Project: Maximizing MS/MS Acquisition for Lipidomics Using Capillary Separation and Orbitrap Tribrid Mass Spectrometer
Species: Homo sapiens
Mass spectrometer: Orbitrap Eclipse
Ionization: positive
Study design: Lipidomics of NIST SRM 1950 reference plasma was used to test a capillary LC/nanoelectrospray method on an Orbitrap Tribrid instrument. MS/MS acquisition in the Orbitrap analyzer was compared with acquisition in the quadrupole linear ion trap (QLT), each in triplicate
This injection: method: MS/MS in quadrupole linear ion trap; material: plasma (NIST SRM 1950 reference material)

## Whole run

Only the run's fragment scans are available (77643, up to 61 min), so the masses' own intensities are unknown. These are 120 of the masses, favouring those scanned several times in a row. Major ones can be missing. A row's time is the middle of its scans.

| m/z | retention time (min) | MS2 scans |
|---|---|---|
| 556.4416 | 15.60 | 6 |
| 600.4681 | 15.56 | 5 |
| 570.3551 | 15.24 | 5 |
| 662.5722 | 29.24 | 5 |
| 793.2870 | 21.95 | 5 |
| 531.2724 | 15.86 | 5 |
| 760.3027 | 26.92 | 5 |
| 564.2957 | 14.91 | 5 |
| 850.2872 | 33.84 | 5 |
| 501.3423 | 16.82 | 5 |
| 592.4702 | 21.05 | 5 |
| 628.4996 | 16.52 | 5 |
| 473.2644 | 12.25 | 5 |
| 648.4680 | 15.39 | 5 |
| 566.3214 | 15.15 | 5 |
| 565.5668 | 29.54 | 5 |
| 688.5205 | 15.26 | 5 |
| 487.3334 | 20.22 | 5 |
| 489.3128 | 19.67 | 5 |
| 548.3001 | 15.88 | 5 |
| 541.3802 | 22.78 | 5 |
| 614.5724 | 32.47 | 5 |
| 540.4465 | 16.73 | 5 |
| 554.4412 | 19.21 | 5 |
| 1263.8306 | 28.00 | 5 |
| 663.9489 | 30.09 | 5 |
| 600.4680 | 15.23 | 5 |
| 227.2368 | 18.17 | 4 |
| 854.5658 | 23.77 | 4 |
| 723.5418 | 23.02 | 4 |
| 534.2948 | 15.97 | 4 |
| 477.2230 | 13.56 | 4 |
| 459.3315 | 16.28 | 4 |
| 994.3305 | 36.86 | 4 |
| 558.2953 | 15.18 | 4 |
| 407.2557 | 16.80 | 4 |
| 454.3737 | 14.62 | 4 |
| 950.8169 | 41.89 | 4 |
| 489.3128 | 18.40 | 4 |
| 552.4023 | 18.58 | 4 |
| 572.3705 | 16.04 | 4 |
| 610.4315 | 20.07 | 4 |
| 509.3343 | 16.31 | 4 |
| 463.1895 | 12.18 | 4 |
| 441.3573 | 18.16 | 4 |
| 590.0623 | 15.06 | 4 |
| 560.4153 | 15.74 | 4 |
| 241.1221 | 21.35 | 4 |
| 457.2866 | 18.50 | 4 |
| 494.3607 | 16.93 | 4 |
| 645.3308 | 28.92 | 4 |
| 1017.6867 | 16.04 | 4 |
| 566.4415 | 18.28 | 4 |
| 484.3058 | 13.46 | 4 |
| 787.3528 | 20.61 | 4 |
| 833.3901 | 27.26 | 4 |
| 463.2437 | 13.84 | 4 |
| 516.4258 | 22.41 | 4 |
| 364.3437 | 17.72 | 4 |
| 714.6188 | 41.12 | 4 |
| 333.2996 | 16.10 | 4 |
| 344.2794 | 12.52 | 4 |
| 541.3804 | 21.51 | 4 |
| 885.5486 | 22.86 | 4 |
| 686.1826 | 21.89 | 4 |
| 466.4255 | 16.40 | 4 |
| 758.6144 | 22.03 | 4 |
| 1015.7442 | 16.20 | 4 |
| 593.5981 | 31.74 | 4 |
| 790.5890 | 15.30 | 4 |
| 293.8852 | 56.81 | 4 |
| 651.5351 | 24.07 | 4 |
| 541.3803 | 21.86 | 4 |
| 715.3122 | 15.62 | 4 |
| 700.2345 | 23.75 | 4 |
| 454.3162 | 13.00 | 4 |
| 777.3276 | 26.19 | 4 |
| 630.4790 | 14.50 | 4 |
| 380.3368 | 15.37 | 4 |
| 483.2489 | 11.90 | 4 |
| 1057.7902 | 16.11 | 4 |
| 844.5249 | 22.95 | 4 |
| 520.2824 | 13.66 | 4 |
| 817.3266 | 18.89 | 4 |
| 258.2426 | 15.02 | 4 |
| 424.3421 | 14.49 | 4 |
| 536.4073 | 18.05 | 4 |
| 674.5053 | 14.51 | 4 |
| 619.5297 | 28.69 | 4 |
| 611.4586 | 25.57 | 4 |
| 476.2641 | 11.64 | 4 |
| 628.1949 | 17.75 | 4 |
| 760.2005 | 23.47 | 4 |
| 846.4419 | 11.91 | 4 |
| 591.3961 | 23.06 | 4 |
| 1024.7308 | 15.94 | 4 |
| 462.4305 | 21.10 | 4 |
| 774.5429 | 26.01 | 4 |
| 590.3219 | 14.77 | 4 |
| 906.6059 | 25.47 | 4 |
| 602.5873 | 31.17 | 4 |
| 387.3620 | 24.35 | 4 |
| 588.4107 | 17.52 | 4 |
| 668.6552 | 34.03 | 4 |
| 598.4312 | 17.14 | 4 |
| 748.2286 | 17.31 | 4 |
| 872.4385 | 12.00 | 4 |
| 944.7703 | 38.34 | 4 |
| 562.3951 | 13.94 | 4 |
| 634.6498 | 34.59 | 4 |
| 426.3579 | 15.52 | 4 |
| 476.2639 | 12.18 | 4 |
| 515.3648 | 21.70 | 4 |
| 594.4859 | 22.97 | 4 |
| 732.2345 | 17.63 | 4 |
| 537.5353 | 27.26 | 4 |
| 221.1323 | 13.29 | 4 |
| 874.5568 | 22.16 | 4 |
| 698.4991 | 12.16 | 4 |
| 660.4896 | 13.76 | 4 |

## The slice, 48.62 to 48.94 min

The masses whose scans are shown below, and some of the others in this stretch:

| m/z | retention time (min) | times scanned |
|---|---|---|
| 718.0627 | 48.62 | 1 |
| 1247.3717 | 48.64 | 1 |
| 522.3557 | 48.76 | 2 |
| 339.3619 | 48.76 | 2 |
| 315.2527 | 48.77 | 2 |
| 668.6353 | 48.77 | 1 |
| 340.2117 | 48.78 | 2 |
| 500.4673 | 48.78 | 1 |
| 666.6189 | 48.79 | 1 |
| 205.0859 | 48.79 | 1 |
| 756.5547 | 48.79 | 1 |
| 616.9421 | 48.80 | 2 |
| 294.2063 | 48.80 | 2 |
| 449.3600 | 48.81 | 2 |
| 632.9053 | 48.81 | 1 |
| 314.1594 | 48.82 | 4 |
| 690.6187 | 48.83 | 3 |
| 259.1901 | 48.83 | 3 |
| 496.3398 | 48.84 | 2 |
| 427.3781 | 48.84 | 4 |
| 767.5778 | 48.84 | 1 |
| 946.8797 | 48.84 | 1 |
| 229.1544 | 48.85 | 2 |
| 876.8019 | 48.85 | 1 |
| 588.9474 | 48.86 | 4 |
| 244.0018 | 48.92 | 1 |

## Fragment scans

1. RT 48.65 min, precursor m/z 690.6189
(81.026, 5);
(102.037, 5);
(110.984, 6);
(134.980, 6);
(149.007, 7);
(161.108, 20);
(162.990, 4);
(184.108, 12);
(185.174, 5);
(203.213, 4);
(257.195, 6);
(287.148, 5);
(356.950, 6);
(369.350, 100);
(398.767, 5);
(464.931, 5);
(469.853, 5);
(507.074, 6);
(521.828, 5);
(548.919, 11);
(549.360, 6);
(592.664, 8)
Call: [M+NH4]+ of CE 20:4, C47H76O2 (rule-based lipid annotation).
Peaks:
- 369.350 C27H45+

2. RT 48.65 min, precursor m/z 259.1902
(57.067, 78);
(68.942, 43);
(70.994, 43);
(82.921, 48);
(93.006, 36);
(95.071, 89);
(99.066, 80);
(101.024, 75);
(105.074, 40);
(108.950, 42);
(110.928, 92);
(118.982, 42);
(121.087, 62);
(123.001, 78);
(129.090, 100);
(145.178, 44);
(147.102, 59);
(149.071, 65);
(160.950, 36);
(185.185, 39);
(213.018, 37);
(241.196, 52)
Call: Tentative composition C14H27O4+. Some main peaks are unassigned, so the spectrum may be mixed.

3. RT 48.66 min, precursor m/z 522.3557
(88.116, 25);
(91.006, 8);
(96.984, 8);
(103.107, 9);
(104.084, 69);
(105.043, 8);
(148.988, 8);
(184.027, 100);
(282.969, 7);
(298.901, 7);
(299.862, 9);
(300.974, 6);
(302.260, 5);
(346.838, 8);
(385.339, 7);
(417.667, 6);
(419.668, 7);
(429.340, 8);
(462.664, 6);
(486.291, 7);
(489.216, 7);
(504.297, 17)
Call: Tentative composition C26H53NO7P+. A better scan would help confirm this.

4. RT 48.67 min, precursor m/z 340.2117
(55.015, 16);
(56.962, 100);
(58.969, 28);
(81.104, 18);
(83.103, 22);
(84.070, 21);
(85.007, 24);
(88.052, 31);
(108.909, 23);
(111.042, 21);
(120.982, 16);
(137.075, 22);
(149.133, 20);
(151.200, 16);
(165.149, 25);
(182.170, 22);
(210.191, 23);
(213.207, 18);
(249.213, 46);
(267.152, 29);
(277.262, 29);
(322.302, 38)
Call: Tentative composition C18H30NO5+.

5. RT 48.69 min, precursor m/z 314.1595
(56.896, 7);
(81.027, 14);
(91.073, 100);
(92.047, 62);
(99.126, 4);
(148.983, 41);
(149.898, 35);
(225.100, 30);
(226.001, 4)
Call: Tentative composition C15H24NO6+. A better scan would help confirm this. Some main peaks are unassigned, so the spectrum may be mixed.

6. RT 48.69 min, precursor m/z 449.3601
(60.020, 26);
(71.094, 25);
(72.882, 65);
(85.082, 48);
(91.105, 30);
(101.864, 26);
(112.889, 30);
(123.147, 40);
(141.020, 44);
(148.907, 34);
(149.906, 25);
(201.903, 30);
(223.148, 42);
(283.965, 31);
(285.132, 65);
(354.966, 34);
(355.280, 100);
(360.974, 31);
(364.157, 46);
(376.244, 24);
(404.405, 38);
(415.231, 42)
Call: The ion is C26H50NaO4+. Another ion of the same compound would help confirm this. Some main peaks are unassigned, so the spectrum may be mixed.

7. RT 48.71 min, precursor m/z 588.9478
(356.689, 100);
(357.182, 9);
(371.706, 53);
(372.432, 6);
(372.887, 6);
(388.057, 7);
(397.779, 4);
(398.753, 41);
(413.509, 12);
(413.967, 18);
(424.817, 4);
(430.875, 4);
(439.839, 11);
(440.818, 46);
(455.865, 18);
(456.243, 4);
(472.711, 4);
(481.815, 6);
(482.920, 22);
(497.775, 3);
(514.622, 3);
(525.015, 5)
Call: Likely inorganic or metal-containing ion. Confidence 0.65.

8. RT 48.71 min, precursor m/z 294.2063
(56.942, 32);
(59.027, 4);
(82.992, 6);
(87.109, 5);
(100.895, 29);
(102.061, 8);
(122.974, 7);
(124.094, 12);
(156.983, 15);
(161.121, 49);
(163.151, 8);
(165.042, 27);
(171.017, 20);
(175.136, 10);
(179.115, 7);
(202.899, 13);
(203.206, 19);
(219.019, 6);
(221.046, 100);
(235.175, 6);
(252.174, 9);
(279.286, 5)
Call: Tentative composition C17H28NO3+. Some main peaks are unassigned, so the spectrum may be mixed.

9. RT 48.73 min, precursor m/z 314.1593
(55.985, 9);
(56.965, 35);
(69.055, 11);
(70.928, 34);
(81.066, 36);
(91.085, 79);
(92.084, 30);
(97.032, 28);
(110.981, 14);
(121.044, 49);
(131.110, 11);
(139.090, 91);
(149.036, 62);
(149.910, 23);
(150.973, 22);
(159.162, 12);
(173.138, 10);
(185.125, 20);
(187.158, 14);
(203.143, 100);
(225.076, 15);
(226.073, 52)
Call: Tentative composition C15H24NO6+. A better scan would help confirm this. Some main peaks are unassigned, so the spectrum may be mixed.

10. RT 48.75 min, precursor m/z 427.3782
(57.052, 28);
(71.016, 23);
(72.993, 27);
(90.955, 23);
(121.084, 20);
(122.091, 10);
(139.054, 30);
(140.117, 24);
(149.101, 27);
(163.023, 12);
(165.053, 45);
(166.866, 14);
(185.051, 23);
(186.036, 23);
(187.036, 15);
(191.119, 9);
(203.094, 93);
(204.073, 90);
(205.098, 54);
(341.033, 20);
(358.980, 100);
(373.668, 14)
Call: The ion is C26H51O4+. A better scan would help confirm this. Some main peaks are unassigned, so the spectrum may be mixed.

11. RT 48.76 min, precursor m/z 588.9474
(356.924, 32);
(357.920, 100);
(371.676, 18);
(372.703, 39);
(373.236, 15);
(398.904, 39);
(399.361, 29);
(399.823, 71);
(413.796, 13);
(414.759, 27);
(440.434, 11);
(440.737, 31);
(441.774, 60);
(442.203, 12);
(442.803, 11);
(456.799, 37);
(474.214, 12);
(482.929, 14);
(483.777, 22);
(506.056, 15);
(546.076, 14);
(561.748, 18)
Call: Likely inorganic or metal-containing ion. Confidence 0.65.

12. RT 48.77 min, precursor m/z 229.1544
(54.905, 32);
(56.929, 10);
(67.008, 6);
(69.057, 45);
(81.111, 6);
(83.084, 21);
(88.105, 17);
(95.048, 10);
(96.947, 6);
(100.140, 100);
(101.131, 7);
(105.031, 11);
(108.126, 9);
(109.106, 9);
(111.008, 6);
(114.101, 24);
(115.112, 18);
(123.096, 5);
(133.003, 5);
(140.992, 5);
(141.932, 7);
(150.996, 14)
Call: Tentative composition C11H21N2O3+. A better scan would help confirm this.

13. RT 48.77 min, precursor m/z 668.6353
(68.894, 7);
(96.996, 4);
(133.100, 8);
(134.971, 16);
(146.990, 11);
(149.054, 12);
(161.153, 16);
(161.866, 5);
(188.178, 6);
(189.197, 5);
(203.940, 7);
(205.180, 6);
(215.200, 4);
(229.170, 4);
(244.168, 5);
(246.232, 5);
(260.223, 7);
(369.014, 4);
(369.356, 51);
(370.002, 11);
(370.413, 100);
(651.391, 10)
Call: Tentative composition C45H82NO2+. Some main peaks are unassigned, so the spectrum may be mixed.

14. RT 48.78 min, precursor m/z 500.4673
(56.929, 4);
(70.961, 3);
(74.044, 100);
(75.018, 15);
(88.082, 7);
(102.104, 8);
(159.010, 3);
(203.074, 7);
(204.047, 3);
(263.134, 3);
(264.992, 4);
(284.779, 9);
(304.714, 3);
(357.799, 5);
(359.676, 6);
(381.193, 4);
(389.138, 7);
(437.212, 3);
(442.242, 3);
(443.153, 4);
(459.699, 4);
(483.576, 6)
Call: Tentative composition C30H62NO4+. Some main peaks are unassigned, so the spectrum may be mixed.

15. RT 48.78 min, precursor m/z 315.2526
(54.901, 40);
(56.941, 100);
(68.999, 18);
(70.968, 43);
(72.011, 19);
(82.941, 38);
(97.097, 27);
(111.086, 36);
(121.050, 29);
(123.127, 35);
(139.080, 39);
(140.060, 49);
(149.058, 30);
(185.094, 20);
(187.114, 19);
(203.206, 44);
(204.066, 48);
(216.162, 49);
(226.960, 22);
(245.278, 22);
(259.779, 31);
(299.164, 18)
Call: Tentative composition C18H35O4+. This spectrum alone may not be enough to confirm it. Some main peaks are unassigned, so the spectrum may be mixed.

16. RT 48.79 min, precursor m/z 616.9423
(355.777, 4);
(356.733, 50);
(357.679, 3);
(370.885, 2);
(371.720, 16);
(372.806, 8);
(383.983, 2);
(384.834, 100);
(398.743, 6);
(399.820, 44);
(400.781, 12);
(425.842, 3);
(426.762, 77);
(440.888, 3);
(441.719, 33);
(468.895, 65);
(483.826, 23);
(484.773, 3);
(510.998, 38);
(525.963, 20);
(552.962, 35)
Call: Likely inorganic or metal-containing ion. Confidence 0.65.

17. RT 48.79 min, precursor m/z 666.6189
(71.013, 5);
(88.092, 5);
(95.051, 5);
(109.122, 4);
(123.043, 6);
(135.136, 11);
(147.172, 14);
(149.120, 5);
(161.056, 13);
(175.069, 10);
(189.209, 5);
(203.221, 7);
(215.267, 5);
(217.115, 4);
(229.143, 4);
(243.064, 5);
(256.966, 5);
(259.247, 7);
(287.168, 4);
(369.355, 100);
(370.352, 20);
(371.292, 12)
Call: Tentative composition C45H80NO2+.

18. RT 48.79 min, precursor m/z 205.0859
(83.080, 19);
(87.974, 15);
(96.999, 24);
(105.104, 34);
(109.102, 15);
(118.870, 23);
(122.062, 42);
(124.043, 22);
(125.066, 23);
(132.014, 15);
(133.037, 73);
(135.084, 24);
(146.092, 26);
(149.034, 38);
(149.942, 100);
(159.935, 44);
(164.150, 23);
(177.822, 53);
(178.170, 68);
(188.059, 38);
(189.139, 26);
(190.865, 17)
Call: Precursor loses NH3 to 188.059.

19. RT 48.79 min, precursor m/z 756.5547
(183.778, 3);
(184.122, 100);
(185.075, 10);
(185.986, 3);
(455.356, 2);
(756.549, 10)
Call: Tentative composition C42H79NO8P+. A better scan would help confirm this. Some main peaks are unassigned, so the spectrum may be mixed.

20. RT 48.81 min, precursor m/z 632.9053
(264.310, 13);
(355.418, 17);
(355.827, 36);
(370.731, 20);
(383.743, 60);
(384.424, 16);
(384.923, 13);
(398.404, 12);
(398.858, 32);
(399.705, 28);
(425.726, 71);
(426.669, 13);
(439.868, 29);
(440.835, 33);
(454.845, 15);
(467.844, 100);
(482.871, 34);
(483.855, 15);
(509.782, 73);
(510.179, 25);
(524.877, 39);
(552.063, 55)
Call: Likely inorganic or metal-containing ion. Confidence 0.65.

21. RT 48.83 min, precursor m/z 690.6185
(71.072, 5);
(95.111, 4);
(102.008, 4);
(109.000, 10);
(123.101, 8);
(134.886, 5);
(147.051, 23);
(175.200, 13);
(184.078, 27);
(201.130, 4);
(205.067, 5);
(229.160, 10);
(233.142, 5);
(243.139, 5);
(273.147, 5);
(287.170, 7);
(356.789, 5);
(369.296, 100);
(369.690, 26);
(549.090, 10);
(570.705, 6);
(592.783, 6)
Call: Tentative composition C47H80NO2+. A better scan would help confirm this. Some main peaks are unassigned, so the spectrum may be mixed.

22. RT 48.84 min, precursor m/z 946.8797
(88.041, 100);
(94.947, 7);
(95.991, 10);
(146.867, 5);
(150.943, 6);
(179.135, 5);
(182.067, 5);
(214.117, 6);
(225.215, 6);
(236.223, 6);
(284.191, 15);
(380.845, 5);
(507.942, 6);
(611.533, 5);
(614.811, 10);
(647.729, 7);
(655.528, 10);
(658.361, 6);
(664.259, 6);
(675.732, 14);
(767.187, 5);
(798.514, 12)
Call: Tentative composition C60H116NO6+. Some main peaks are unassigned, so the spectrum may be mixed.

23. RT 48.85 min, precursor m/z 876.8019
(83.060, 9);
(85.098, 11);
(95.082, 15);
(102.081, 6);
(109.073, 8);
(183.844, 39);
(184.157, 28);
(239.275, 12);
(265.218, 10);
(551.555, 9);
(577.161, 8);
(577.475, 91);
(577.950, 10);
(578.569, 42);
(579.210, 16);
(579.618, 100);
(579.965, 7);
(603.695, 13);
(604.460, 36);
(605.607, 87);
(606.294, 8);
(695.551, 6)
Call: Tentative composition C55H106NO6+.

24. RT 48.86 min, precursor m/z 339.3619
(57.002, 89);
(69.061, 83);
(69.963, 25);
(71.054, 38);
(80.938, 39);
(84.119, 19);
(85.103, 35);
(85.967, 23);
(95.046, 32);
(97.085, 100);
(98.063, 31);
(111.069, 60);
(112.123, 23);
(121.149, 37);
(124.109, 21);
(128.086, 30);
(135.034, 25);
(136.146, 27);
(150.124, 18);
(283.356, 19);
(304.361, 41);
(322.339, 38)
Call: Unknown.

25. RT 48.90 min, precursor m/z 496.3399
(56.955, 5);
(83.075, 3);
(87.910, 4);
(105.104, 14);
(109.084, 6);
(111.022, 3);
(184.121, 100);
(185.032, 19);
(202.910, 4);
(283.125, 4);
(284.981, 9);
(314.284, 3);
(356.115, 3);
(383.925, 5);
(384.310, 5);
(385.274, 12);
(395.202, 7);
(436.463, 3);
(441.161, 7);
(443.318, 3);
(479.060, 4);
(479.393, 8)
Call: The ion is C24H51NO7P+. A better scan would help confirm this. Some main peaks are unassigned, so the spectrum may be mixed.

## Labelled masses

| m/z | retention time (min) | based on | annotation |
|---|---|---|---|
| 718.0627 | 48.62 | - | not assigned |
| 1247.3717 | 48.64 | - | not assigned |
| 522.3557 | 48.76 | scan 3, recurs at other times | tentatively C26H53NO7P+ (perhaps background, or a peak's tail) |
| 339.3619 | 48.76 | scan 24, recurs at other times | not assigned (perhaps background, or a peak's tail) |
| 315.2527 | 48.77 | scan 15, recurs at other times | tentatively C18H35O4+ (the spectrum may be mixed) (perhaps background, or a peak's tail) |
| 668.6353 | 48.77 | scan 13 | tentatively C45H82NO2+ (the spectrum may be mixed) |
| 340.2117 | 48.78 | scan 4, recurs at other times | tentatively C18H30NO5+ (perhaps background, or a peak's tail) |
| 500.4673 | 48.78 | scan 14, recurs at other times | tentatively C30H62NO4+ (the spectrum may be mixed) (perhaps background, or a peak's tail) |
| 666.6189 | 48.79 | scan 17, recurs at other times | tentatively C45H80NO2+ (perhaps background, or a peak's tail) |
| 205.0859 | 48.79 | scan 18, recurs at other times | not assigned (perhaps background, or a peak's tail) |
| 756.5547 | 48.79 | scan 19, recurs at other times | tentatively C42H79NO8P+ (the spectrum may be mixed) (perhaps background, or a peak's tail) |
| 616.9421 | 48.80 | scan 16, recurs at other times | probably an inorganic or metal-containing ion (perhaps background, or a peak's tail) |
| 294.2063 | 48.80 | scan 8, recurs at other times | tentatively C17H28NO3+ (the spectrum may be mixed) (perhaps background, or a peak's tail) |
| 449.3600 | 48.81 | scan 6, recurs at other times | probably C26H50NaO4+ (the spectrum may be mixed) (perhaps background, or a peak's tail) |
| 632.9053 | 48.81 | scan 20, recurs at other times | probably an inorganic or metal-containing ion (perhaps background, or a peak's tail) |
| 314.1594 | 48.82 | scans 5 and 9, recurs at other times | tentatively C15H24NO6+ (the spectrum may be mixed) (perhaps background, or a peak's tail) |
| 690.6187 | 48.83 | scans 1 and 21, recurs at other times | CE 20:4, C47H76O2 [M+NH4]+ (perhaps background, or a peak's tail) |
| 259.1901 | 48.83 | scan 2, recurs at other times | tentatively C14H27O4+ (the spectrum may be mixed) (perhaps background, or a peak's tail) |
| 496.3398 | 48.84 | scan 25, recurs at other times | probably C24H51NO7P+ (the spectrum may be mixed) (perhaps background, or a peak's tail) |
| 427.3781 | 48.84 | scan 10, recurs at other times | probably C26H51O4+ (the spectrum may be mixed) (perhaps background, or a peak's tail) |
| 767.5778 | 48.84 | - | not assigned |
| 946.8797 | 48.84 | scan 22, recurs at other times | tentatively C60H116NO6+ (the spectrum may be mixed) (perhaps background, or a peak's tail) |
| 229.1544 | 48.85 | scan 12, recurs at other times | tentatively C11H21N2O3+ (perhaps background, or a peak's tail) |
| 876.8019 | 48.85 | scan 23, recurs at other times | tentatively C55H106NO6+ (perhaps background, or a peak's tail) |
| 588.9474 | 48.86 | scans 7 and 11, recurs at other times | probably an inorganic or metal-containing ion (perhaps background, or a peak's tail) |
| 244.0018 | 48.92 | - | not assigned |